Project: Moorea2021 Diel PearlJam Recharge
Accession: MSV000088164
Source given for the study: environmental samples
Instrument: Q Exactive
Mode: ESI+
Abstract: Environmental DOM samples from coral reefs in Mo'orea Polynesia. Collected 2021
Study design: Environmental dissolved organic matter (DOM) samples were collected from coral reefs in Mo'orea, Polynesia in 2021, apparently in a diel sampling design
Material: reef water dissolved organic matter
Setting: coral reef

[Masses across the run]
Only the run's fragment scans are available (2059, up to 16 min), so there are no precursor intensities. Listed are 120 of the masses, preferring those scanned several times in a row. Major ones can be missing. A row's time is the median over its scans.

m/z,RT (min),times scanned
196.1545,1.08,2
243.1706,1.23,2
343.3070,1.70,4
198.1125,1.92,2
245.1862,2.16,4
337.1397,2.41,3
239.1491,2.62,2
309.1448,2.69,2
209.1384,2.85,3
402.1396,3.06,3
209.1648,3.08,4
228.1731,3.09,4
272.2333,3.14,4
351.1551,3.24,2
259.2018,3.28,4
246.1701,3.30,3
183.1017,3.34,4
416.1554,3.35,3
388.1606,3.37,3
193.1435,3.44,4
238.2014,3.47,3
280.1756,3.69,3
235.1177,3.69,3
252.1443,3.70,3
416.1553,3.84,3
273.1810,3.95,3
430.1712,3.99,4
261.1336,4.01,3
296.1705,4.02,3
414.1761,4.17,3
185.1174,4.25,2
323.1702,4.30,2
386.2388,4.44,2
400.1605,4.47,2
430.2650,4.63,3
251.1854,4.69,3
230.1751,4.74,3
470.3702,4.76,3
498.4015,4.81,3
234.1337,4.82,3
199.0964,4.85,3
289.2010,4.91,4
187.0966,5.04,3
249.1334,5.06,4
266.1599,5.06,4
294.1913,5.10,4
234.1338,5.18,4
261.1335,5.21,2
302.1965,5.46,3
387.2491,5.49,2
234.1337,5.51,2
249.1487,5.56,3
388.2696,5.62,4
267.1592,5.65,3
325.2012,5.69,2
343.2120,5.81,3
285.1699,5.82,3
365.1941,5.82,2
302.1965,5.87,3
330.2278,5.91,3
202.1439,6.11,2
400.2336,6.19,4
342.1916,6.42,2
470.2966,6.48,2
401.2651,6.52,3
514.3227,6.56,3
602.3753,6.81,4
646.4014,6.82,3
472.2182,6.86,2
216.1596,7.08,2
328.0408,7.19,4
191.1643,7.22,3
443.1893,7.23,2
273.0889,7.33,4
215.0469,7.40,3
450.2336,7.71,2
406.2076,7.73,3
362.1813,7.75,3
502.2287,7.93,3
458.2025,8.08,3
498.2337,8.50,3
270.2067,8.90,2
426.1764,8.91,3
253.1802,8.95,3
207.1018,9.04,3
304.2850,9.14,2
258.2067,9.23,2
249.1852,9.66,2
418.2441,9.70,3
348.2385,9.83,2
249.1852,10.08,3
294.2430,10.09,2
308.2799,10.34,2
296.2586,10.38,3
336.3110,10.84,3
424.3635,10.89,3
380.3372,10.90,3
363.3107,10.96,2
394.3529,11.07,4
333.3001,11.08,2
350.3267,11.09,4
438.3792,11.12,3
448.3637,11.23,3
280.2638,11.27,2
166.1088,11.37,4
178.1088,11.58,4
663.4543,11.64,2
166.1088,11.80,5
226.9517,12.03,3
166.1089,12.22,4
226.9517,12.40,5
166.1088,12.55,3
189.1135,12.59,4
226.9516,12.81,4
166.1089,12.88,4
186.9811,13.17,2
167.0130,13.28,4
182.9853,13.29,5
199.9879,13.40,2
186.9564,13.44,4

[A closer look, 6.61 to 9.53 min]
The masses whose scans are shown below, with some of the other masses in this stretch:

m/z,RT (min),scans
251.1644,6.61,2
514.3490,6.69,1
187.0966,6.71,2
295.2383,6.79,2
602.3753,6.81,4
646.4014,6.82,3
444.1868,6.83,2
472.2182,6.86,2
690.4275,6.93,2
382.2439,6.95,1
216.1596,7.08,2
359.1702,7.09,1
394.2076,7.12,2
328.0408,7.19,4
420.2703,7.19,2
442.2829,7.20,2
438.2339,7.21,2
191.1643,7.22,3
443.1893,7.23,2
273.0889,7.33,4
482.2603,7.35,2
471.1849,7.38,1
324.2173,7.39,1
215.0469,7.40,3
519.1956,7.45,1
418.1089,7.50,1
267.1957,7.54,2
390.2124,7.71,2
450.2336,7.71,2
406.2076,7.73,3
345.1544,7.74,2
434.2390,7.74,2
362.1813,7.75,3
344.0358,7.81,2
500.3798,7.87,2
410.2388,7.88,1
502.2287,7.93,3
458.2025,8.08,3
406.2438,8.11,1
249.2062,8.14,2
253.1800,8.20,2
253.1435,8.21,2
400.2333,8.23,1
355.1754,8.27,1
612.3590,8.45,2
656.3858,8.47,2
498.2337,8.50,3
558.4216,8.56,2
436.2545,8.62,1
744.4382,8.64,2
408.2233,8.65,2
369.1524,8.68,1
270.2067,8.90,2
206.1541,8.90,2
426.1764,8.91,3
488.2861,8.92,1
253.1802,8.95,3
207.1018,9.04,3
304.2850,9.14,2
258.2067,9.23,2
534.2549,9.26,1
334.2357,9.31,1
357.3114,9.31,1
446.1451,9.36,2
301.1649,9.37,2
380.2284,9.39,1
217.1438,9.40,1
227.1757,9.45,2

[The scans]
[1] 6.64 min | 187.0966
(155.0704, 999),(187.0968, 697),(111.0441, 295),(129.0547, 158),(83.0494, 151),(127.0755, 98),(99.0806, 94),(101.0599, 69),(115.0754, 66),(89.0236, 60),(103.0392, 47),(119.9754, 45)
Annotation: Likely formula C9H14O4 ([M+H]+, ion C9H15O4+).
Assigned peaks: 187.0968 precursor; 155.0704 C8H11O3+ (CH4O lost); 129.0547 C6H9O3+ (C3H6O lost); 127.0755 C7H11O2+ (C2H4O2 lost); 115.0754 C6H11O2+ (C3H4O2 lost); 111.0441 C6H7O2+ (C3H8O2 lost); 103.0392 C4H7O3+ (C5H8O lost); 101.0599 C5H9O2+ (C4H6O2 lost); 99.0806 C6H11O+ (C3H4O3 lost); 89.0236 C3H5O3+ (C6H10O lost); 83.0494 C5H7O+ (C4H8O3 lost)

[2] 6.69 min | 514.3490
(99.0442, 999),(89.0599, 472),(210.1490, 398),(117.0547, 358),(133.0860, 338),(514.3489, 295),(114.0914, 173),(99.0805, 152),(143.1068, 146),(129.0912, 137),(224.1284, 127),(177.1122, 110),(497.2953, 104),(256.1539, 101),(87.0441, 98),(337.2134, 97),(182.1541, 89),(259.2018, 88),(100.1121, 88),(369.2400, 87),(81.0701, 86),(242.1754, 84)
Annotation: Tentatively COC(=O)CCCCCNC(=O)CCCCCNC(=O)CCCCCNC(=O)CCCCC(=O)OC or a related isomer (C26H47N3O7, [M+H]+). Class: Fatty Acyls.
Assigned peaks: 514.3489 precursor; 369.2400 C19H33N2O5+ (C7H15NO2 lost); 337.2134 C18H29N2O4+ (C8H19NO3 lost); 259.2018 C13H27N2O3+; 256.1539 C13H22NO4+; 242.1754 C13H24NO3+; 224.1284 C12H18NO3+; 210.1490 C12H20NO2+; 182.1541 C11H20NO+; 143.1068 C8H15O2+; 129.0912 C7H13O2+; 117.0547 C5H9O3+; 114.0914 C6H12NO+; 100.1121 C6H14N+; 99.0805 C6H11O+; 99.0442 C5H7O2+; 87.0441 C4H7O2+; 81.0701 C6H9+
Candidates for C26H47N3O7 [M+H]+, with the chance of each: COC(=O)CCCCCNC(=O)CCCCCNC(=O)CCCCCNC(=O)CCCCC(=O)OC (27%); other (73%)

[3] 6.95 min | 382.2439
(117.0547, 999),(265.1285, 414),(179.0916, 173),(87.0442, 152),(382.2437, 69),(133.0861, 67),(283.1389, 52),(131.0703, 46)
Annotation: Likely formula C17H32O8 ([M+NH4]+, ion C17H36NO8+). Class: Carboxylic acids and derivatives.
Assigned peaks: 382.2437 precursor; 283.1389 C11H23O8+ (C6H13N lost); 265.1285 C11H21O7+ (C6H15NO lost); 179.0916 C7H15O5+; 133.0861 C6H13O3+; 131.0703 C6H11O3+; 117.0547 C5H9O3+; 87.0442 C4H7O2+

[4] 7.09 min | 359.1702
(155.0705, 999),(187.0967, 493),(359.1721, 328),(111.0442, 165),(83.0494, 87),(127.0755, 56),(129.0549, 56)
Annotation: Ion formula probably C17H27O8+.
Assigned peaks: 359.1721 precursor; 187.0967 C9H15O4+ (C8H12O4 lost); 155.0705 C8H11O3+; 129.0549 C6H9O3+; 127.0755 C7H11O2+; 111.0442 C6H7O2+; 83.0494 C5H7O+

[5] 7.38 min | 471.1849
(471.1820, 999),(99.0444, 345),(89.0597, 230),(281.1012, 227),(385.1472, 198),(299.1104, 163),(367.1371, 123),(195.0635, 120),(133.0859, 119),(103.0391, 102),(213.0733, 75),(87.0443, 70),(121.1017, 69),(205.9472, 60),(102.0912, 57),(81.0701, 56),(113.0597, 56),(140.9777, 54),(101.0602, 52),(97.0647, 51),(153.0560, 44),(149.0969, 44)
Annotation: Likely formula C20H32O11 ([M+Na]+, ion C20H32NaO11+).
Assigned peaks: 471.1820 precursor; 385.1472 C16H26NaO9+ (C4H6O2 lost); 367.1371 C16H24NaO8+ (C4H8O3 lost); 299.1104 C12H20NaO7+ (C8H12O4 lost); 281.1012 C14H17O6+; 213.0733 C8H14NaO5+; 195.0635 C8H12NaO4+; 149.0969 C10H13O+; 133.0859 C6H13O3+; 121.1017 C9H13+; 113.0597 C6H9O2+; 103.0391 C4H7O3+; 101.0602 C5H9O2+; 99.0444 C5H7O2+; 97.0647 C6H9O+; 89.0597 C4H9O2+; 87.0443 C4H7O2+; 81.0701 C6H9+
Candidates for C20H32O11 [M+Na]+, with the chance of each: CC(O)CC(=O)OC(C)CC(=O)OC(C)CC(=O)OC(C)CC(=O)OC(C)CC(=O)O (43%); COCOC(C=CC(=O)O)C(C)OC(=O)C=CC(OCOC)C(C)OC(=O)CC(C)O (3%); other (54%)

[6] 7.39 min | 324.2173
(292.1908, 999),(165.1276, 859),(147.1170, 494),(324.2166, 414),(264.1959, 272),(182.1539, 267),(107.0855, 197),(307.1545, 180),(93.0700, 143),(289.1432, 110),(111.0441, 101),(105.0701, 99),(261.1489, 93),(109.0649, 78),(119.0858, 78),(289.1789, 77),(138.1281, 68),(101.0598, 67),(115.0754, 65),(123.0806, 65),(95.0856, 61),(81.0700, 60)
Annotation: Ion formula C18H30NO4+; adduct and structure open.
Assigned peaks: 324.2166 precursor; 292.1908 C17H26NO3+ (CH4O lost); 289.1789 C18H25O3+ (H2O + NH3 lost); 264.1959 C16H26NO2+ (C2H4O2 lost); 261.1489 C16H21O3+; 182.1539 C11H20NO+ (C7H10O3 lost); 165.1276 C11H17O+ (C7H13NO3 lost); 147.1170 C11H15+ (C7H15NO4 lost); 138.1281 C9H16N+ (C9H14O4 lost); 123.0806 C8H11O+; 119.0858 C9H11+; 115.0754 C6H11O2+; 111.0441 C6H7O2+; 109.0649 C7H9O+; 107.0855 C8H11+; 105.0701 C8H9+; 101.0598 C5H9O2+; 95.0856 C7H11+; 93.0700 C7H9+; 81.0700 C6H9+

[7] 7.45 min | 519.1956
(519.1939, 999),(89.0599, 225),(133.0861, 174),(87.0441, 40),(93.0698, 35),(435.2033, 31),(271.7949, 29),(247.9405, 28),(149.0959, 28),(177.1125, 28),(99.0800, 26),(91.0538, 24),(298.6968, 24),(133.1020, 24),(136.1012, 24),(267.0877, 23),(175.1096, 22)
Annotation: Likely formula C23H32N2O10 ([M+Na]+, ion C23H32N2NaO10+). This ion alone may not settle the call.
Assigned peaks: 519.1939 precursor; 435.2033 C23H31O8+ (HN2NaO2 lost); 267.0877 C13H15O6+; 177.1125 C8H17O4+; 175.1096 C10H16NaO+; 149.0959 C10H13O+; 133.1020 C10H13+; 133.0861 C6H13O3+; 99.0800 C6H11O+; 93.0698 C7H9+; 91.0538 C7H7+; 89.0599 C4H9O2+; 87.0441 C4H7O2+

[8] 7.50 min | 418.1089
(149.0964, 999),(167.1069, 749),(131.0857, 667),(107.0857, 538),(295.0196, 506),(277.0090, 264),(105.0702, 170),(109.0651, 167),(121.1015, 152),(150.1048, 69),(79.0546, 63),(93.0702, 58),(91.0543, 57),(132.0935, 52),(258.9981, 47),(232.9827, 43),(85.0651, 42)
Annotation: Fragments with one fitting formula: 149.0964 C10H13O+, 131.0857 C10H11+, 121.1015 C9H13+, 109.0651 C7H9O+, 107.0857 C8H11+, 105.0702 C8H9+, 93.0702 C7H9+, 91.0543 C7H7+, 79.0546 C6H7+.

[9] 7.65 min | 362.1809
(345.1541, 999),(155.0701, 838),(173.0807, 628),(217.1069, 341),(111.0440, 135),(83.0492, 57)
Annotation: Ion formula C16H28NO8+; adduct and structure open.
Assigned peaks: 345.1541 C16H25O8+ (NH3 lost); 217.1069 C10H17O5+ (C6H11NO3 lost); 173.0807 C8H13O4+ (C8H15NO4 lost); 155.0701 C8H11O3+; 111.0440 C6H7O2+; 83.0492 C5H7O+

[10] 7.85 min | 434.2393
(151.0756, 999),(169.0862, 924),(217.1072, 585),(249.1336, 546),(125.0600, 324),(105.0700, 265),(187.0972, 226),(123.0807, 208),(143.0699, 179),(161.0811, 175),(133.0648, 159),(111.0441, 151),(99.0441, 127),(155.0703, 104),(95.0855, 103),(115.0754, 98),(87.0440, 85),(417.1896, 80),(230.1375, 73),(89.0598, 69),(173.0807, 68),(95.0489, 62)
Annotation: Likely formula C20H32O9 ([M+NH4]+, ion C20H36NO9+).
Assigned peaks: 249.1336 C11H21O6+ (C9H15NO3 lost); 217.1072 C10H17O5+; 187.0972 C9H15O4+; 173.0807 C8H13O4+; 169.0862 C9H13O3+; 161.0811 C7H13O4+; 155.0703 C8H11O3+; 151.0756 C9H11O2+; 143.0699 C7H11O3+; 133.0648 C9H9O+; 125.0600 C7H9O2+; 123.0807 C8H11O+; 115.0754 C6H11O2+; 111.0441 C6H7O2+; 105.0700 C8H9+; 99.0441 C5H7O2+; 95.0855 C7H11+; 95.0489 C6H7O+; 89.0598 C4H9O2+; 87.0440 C4H7O2+

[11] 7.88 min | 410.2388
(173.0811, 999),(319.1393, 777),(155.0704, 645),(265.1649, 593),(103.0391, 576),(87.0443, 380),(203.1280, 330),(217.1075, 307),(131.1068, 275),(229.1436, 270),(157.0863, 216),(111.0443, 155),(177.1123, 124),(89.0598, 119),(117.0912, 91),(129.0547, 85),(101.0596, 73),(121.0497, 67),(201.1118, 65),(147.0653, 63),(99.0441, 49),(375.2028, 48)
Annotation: Likely formula C18H32O9 ([M+NH4]+, ion C18H36NO9+).
Assigned peaks: 375.2028 C18H31O8+ (H2O + NH3 lost); 265.1649 C12H25O6+ (C6H11NO3 lost); 229.1436 C12H21O4+ (C6H15NO5 lost); 217.1075 C10H17O5+ (C8H19NO4 lost); 203.1280 C10H19O4+; 201.1118 C10H17O4+; 177.1123 C8H17O4+; 173.0811 C8H13O4+; 157.0863 C8H13O3+; 155.0704 C8H11O3+; 147.0653 C6H11O4+; 131.1068 C7H15O2+; 129.0547 C6H9O3+; 121.0497 C4H9O4+; 117.0912 C6H13O2+; 111.0443 C6H7O2+; 103.0391 C4H7O3+; 101.0596 C5H9O2+; 99.0441 C5H7O2+; 89.0598 C4H9O2+; 87.0443 C4H7O2+

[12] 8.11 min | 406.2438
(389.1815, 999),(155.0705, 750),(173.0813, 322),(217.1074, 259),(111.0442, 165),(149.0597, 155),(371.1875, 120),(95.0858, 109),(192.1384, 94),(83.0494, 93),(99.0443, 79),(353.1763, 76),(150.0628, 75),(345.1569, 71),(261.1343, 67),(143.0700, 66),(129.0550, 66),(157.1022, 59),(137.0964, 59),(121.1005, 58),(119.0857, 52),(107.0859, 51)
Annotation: Fragments with one fitting formula: 155.0705 C8H11O3+, 137.0964 C9H13O+, 129.0550 C6H9O3+, 119.0857 C9H11+, 111.0442 C6H7O2+, 107.0859 C8H11+, 99.0443 C5H7O2+, 95.0858 C7H11+, 83.0494 C5H7O+.

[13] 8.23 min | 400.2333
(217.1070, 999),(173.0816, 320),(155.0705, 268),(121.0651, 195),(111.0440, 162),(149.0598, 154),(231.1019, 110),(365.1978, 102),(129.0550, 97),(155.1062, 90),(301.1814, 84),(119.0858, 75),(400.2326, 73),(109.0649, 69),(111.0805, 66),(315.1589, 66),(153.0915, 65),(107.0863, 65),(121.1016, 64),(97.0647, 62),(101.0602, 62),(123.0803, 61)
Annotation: Ion formula probably C20H34NO7+.
Assigned peaks: 400.2326 precursor; 365.1978 C20H29O6+ (H2O + NH3 lost); 315.1589 C19H23O4+; 301.1814 C19H25O3+; 217.1070 C10H17O5+ (C10H17NO2 lost); 173.0816 C8H13O4+; 155.1062 C9H15O2+; 155.0705 C8H11O3+; 153.0915 C9H13O2+; 149.0598 C9H9O2+; 129.0550 C6H9O3+; 123.0803 C8H11O+; 121.1016 C9H13+; 121.0651 C8H9O+; 119.0858 C9H11+; 111.0805 C7H11O+; 111.0440 C6H7O2+; 109.0649 C7H9O+; 107.0863 C8H11+; 101.0602 C5H9O2+; 97.0647 C6H9O+

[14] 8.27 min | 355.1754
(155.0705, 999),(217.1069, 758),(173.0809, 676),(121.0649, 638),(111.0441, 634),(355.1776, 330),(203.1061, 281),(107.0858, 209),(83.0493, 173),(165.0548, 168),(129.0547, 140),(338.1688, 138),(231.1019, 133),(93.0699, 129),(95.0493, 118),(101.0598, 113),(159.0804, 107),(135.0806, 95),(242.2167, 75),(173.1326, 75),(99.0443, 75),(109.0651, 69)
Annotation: Likely formula C18H26O7 ([M+H]+, ion C18H27O7+).
Assigned peaks: 355.1776 precursor; 217.1069 C10H17O5+ (C8H10O2 lost); 203.1061 C13H15O2+ (C5H12O5 lost); 173.1326 C13H17+ (C5H10O7 lost); 173.0809 C8H13O4+ (C10H14O3 lost); 165.0548 C9H9O3+ (C9H18O4 lost); 159.0804 C11H11O+ (C7H16O6 lost); 155.0705 C8H11O3+; 135.0806 C9H11O+; 129.0547 C6H9O3+; 121.0649 C8H9O+; 111.0441 C6H7O2+; 109.0651 C7H9O+; 107.0858 C8H11+; 101.0598 C5H9O2+; 99.0443 C5H7O2+; 95.0493 C6H7O+; 93.0699 C7H9+; 83.0493 C5H7O+

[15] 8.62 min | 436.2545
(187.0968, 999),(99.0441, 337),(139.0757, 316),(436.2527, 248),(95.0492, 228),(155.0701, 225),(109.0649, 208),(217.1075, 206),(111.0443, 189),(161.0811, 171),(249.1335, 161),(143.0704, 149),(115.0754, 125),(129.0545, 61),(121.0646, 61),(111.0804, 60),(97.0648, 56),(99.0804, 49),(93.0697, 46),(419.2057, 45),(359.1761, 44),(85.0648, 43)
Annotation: Likely formula C20H34O9 ([M+NH4]+, ion C20H38NO9+).
Assigned peaks: 436.2527 precursor; 249.1335 C11H21O6+ (C9H17NO3 lost); 217.1075 C10H17O5+; 187.0968 C9H15O4+; 161.0811 C7H13O4+; 155.0701 C8H11O3+; 143.0704 C7H11O3+; 139.0757 C8H11O2+; 129.0545 C6H9O3+; 121.0646 C8H9O+; 115.0754 C6H11O2+; 111.0804 C7H11O+; 111.0443 C6H7O2+; 109.0649 C7H9O+; 99.0804 C6H11O+; 99.0441 C5H7O2+; 97.0648 C6H9O+; 95.0492 C6H7O+; 93.0697 C7H9+; 85.0648 C5H9O+

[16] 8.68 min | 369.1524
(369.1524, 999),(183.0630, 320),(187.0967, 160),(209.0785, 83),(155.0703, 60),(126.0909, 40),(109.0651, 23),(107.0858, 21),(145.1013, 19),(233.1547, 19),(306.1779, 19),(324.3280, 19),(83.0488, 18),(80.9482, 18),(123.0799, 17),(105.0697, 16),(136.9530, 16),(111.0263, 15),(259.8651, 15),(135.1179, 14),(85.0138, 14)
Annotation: Likely formula C16H26O8 ([M+Na]+, ion C16H26NaO8+).
Assigned peaks: 369.1524 precursor; 233.1547 C15H21O2+; 209.0785 C9H14NaO4+ (C7H12O4 lost); 187.0967 C9H15O4+ (C7H11NaO4 lost); 183.0630 C7H12NaO4+ (C9H14O4 lost); 155.0703 C8H11O3+; 145.1013 C11H13+; 135.1179 C10H15+; 123.0799 C8H11O+; 109.0651 C7H9O+; 107.0858 C8H11+; 105.0697 C8H9+; 83.0488 C5H7O+
Candidates for C16H26O8 [M+Na]+, with the chance of each: COC(=O)CCCCC(=O)OCCOC(=O)CCCCC(=O)OC (in silico) (14%); COC(=O)CCCCC(=O)COCOC(=O)CCCCC(=O)OC (6%); other (80%)

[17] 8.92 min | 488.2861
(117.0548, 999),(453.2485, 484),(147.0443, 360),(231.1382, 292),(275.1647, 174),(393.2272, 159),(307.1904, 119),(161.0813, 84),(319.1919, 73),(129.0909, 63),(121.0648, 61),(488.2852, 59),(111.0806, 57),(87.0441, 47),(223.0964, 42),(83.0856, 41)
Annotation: Likely formula C24H38O9 ([M+NH4]+, ion C24H42NO9+).
Assigned peaks: 488.2852 precursor; 453.2485 C24H37O8+ (H2O + NH3 lost); 393.2272 C22H33O6+; 307.1904 C18H27O4+ (C6H15NO5 lost); 231.1382 C15H19O2+; 223.0964 C12H15O4+; 161.0813 C7H13O4+; 147.0443 C9H7O2+; 129.0909 C7H13O2+; 121.0648 C8H9O+; 117.0548 C5H9O3+; 111.0806 C7H11O+; 87.0441 C4H7O2+; 83.0856 C6H11+

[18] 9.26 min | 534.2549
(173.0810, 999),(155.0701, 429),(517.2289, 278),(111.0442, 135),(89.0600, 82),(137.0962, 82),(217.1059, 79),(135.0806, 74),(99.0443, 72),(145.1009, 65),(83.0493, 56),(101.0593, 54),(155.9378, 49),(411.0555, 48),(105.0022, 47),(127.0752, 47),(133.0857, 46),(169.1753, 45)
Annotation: Likely formula C24H36O12 ([M+NH4]+, ion C24H40NO12+).
Assigned peaks: 517.2289 C24H37O12+ (NH3 lost); 173.0810 C8H13O4+; 155.0701 C8H11O3+; 145.1009 C11H13+; 137.0962 C9H13O+; 135.0806 C9H11O+; 133.0857 C6H13O3+; 127.0752 C7H11O2+; 111.0442 C6H7O2+; 101.0593 C5H9O2+; 99.0443 C5H7O2+; 89.0600 C4H9O2+; 83.0493 C5H7O+
Candidates for C24H36O12 [M+NH4]+, with the chance of each: O=C1CCCCC(=O)OCCOC(=O)CCCCC(=O)OCCOC(=O)CCCCC(=O)OCCO1 (in silico) (22%); other (78%)

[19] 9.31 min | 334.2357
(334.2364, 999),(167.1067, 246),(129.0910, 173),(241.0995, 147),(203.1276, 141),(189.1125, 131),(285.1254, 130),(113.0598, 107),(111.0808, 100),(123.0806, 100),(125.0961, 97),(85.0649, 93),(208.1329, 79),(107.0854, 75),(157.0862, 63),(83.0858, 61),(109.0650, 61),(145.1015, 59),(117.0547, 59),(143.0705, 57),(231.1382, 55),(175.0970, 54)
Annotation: Ion formula C18H33NNaO3+; adduct and structure open. This ion alone may not settle the call.
Assigned peaks: 334.2364 precursor; 208.1329 C12H18NO2+; 167.1067 C10H15O2+ (C8H18NNaO lost); 157.0862 C8H13O3+ (C10H20NNa lost); 145.1015 C11H13+; 143.0705 C7H11O3+ (C11H22NNa lost); 129.0910 C7H13O2+; 125.0961 C8H13O+; 123.0806 C8H11O+; 117.0547 C5H9O3+; 113.0598 C6H9O2+; 111.0808 C7H11O+; 109.0650 C7H9O+; 107.0854 C8H11+; 85.0649 C5H9O+; 83.0858 C6H11+

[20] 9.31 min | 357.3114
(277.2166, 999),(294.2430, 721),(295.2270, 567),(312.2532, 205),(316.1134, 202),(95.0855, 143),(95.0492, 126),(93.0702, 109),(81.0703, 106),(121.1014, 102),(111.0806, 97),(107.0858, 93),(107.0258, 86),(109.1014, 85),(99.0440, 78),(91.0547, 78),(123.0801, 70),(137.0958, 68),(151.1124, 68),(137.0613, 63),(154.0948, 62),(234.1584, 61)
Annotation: Precursor loses C2H7N to 312.2532. Fragments with one fitting formula: 151.1124 C10H15O+, 121.1014 C9H13+, 111.0806 C7H11O+, 109.1014 C8H13+, 107.0858 C8H11+, 99.0440 C5H7O2+, 95.0855 C7H11+, 95.0492 C6H7O+, 93.0702 C7H9+, 91.0547 C7H7+, 81.0703 C6H9+. Candidate ion formulas, none certain: C20H41N2O3+ 0.15.

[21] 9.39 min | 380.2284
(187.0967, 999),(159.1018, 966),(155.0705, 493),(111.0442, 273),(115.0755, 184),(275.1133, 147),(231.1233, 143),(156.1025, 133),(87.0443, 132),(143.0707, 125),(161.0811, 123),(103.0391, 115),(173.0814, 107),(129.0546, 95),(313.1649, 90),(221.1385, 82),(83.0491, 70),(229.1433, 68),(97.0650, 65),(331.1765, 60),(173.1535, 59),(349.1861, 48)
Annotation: Likely formula C17H30O8 ([M+NH4]+, ion C17H34NO8+).
Assigned peaks: 349.1861 C16H29O8+ (CH5N lost); 331.1765 C16H27O7+; 313.1649 C16H25O6+; 231.1233 C11H19O5+ (C6H15NO3 lost); 229.1433 C12H21O4+ (C5H13NO4 lost); 221.1385 C10H21O5+ (C7H13NO3 lost); 187.0967 C9H15O4+ (C8H19NO4 lost); 173.1535 C10H21O2+; 173.0814 C8H13O4+; 161.0811 C7H13O4+; 159.1018 C8H15O3+; 156.1025 C8H14NO2+; 155.0705 C8H11O3+; 143.0707 C7H11O3+; 129.0546 C6H9O3+; 115.0755 C6H11O2+; 111.0442 C6H7O2+; 103.0391 C4H7O3+; 97.0650 C6H9O+; 87.0443 C4H7O2+; 83.0491 C5H7O+

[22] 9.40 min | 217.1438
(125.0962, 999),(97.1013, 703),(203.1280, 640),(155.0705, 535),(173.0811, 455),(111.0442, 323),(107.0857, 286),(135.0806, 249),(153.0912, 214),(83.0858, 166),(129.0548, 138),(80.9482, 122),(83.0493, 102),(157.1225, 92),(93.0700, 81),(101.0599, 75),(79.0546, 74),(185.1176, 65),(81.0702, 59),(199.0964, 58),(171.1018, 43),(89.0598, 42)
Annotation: Likely formula C11H20O4 ([M+H]+, ion C11H21O4+).
Assigned peaks: 203.1280 C10H19O4+ (CH2 lost); 185.1176 C10H17O3+ (CH4O lost); 173.0811 C8H13O4+ (C3H8 lost); 171.1018 C9H15O3+ (C2H6O lost); 157.1225 C9H17O2+ (C2H4O2 lost); 155.0705 C8H11O3+; 153.0912 C9H13O2+; 135.0806 C9H11O+; 129.0548 C6H9O3+ (C5H12O lost); 125.0962 C8H13O+ (C3H8O3 lost); 111.0442 C6H7O2+; 107.0857 C8H11+; 101.0599 C5H9O2+ (C6H12O2 lost); 97.1013 C7H13+ (C4H8O4 lost); 93.0700 C7H9+; 89.0598 C4H9O2+ (C7H12O2 lost); 83.0858 C6H11+ (C5H10O4 lost); 83.0493 C5H7O+ (C6H14O3 lost); 81.0702 C6H9+ (C5H12O4 lost); 79.0546 C6H7+

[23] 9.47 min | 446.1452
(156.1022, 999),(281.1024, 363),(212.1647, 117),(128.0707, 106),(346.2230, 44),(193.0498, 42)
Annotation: Ion formula probably C22H24NO9+. Class: Carboxylic acids and derivatives.
Assigned peaks: 281.1024 C14H17O6+ (C8H7NO3 lost); 193.0498 C10H9O4+; 156.1022 C8H14NO2+

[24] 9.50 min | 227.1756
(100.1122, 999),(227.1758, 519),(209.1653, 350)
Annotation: Ion formula C12H23N2O2+; adduct and structure open.
Assigned peaks: 227.1758 precursor; 209.1653 C12H21N2O+ (H2O lost); 100.1122 C6H14N+ (C6H9NO2 lost)

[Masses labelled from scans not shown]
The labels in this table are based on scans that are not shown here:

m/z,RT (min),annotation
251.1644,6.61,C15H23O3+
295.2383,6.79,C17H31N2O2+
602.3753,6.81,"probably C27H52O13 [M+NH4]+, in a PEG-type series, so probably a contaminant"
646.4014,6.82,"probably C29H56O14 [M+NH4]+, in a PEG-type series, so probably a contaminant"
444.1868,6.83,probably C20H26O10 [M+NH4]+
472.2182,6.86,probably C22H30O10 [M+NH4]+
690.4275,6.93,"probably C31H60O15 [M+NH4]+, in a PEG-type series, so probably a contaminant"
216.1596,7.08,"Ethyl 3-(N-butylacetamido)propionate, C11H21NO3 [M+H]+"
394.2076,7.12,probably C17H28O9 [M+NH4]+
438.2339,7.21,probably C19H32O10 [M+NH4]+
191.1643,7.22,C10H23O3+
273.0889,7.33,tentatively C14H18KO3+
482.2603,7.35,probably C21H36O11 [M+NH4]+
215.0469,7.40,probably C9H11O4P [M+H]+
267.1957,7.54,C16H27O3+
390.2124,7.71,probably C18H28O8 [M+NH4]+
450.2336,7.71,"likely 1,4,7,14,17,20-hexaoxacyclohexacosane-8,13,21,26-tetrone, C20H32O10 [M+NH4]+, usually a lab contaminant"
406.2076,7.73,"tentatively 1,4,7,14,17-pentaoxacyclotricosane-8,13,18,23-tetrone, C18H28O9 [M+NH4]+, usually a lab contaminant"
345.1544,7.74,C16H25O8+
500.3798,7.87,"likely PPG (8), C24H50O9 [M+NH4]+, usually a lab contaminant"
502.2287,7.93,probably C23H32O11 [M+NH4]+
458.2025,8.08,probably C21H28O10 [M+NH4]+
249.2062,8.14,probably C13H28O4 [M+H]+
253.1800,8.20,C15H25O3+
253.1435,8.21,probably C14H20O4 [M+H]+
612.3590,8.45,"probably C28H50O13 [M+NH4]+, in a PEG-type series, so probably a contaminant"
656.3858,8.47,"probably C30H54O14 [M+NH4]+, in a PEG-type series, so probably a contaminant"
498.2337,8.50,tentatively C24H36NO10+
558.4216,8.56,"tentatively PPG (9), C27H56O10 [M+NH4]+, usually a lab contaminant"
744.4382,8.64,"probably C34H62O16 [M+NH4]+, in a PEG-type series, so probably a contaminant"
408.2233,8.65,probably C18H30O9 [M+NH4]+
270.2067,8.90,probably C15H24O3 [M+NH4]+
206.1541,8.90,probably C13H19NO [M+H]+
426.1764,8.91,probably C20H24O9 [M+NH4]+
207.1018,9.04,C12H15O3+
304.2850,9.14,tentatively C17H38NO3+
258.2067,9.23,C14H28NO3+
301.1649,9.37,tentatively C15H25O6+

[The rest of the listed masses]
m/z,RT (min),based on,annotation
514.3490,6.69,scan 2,"tentatively COC(=O)CCCCCNC(=O)CCCCCNC(=O)CCCCCNC(=O)CCCCC(=O)OC or an isomer, C26H47N3O7 [M+H]+, usually a lab contaminant"
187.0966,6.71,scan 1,probably C9H14O4 [M+H]+
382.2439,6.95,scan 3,probably C17H32O8 [M+NH4]+
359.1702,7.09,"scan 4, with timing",probably [M+H-H2O]+ of the molecule that gives 394.2076 (C17H28O9)
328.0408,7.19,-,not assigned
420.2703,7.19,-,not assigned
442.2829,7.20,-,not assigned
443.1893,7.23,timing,probably [M+Na]+ of the molecule that gives 438.2339 (C19H32O10)
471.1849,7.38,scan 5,probably C20H32O11 [M+Na]+
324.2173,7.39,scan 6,C18H30NO4+
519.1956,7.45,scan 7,probably C23H32N2O10 [M+Na]+
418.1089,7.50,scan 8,not assigned
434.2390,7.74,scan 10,probably C20H32O9 [M+NH4]+
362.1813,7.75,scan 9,C16H28NO8+
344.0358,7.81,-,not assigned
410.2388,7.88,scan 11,probably C18H32O9 [M+NH4]+
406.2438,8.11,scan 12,not assigned
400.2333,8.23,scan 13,tentatively C20H34NO7+
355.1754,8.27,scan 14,probably C18H26O7 [M+H]+
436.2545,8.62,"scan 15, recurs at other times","probably C20H34O9 [M+NH4]+ (perhaps background, or a peak's tail)"
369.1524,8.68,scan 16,probably C16H26O8 [M+Na]+
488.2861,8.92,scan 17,probably C24H38O9 [M+NH4]+
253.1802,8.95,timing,probably [M+H]+ of the molecule that gives 270.2067 (C15H24O3)
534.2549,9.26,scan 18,probably C24H36O12 [M+NH4]+
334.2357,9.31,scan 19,probably C18H33NNaO3+
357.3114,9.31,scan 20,not assigned
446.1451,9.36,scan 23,tentatively C22H24NO9+
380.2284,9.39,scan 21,probably C17H30O8 [M+NH4]+
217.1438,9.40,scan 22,probably C11H20O4 [M+H]+
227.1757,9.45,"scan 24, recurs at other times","C12H23N2O2+ (perhaps background, or a peak's tail)"

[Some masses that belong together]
- At 7.12 min, 2 masses probably come from one molecule, C17H28O9: 394.2076 [M+NH4]+ and 359.1702 [M+H-H2O]+.
- At 7.21 min, 2 masses probably come from one molecule, C19H32O10: 438.2339 [M+NH4]+ and 443.1893 [M+Na]+.
- At 8.90 min, 2 masses probably come from one molecule, C15H24O3: 270.2067 [M+NH4]+ and 253.1802 [M+H]+.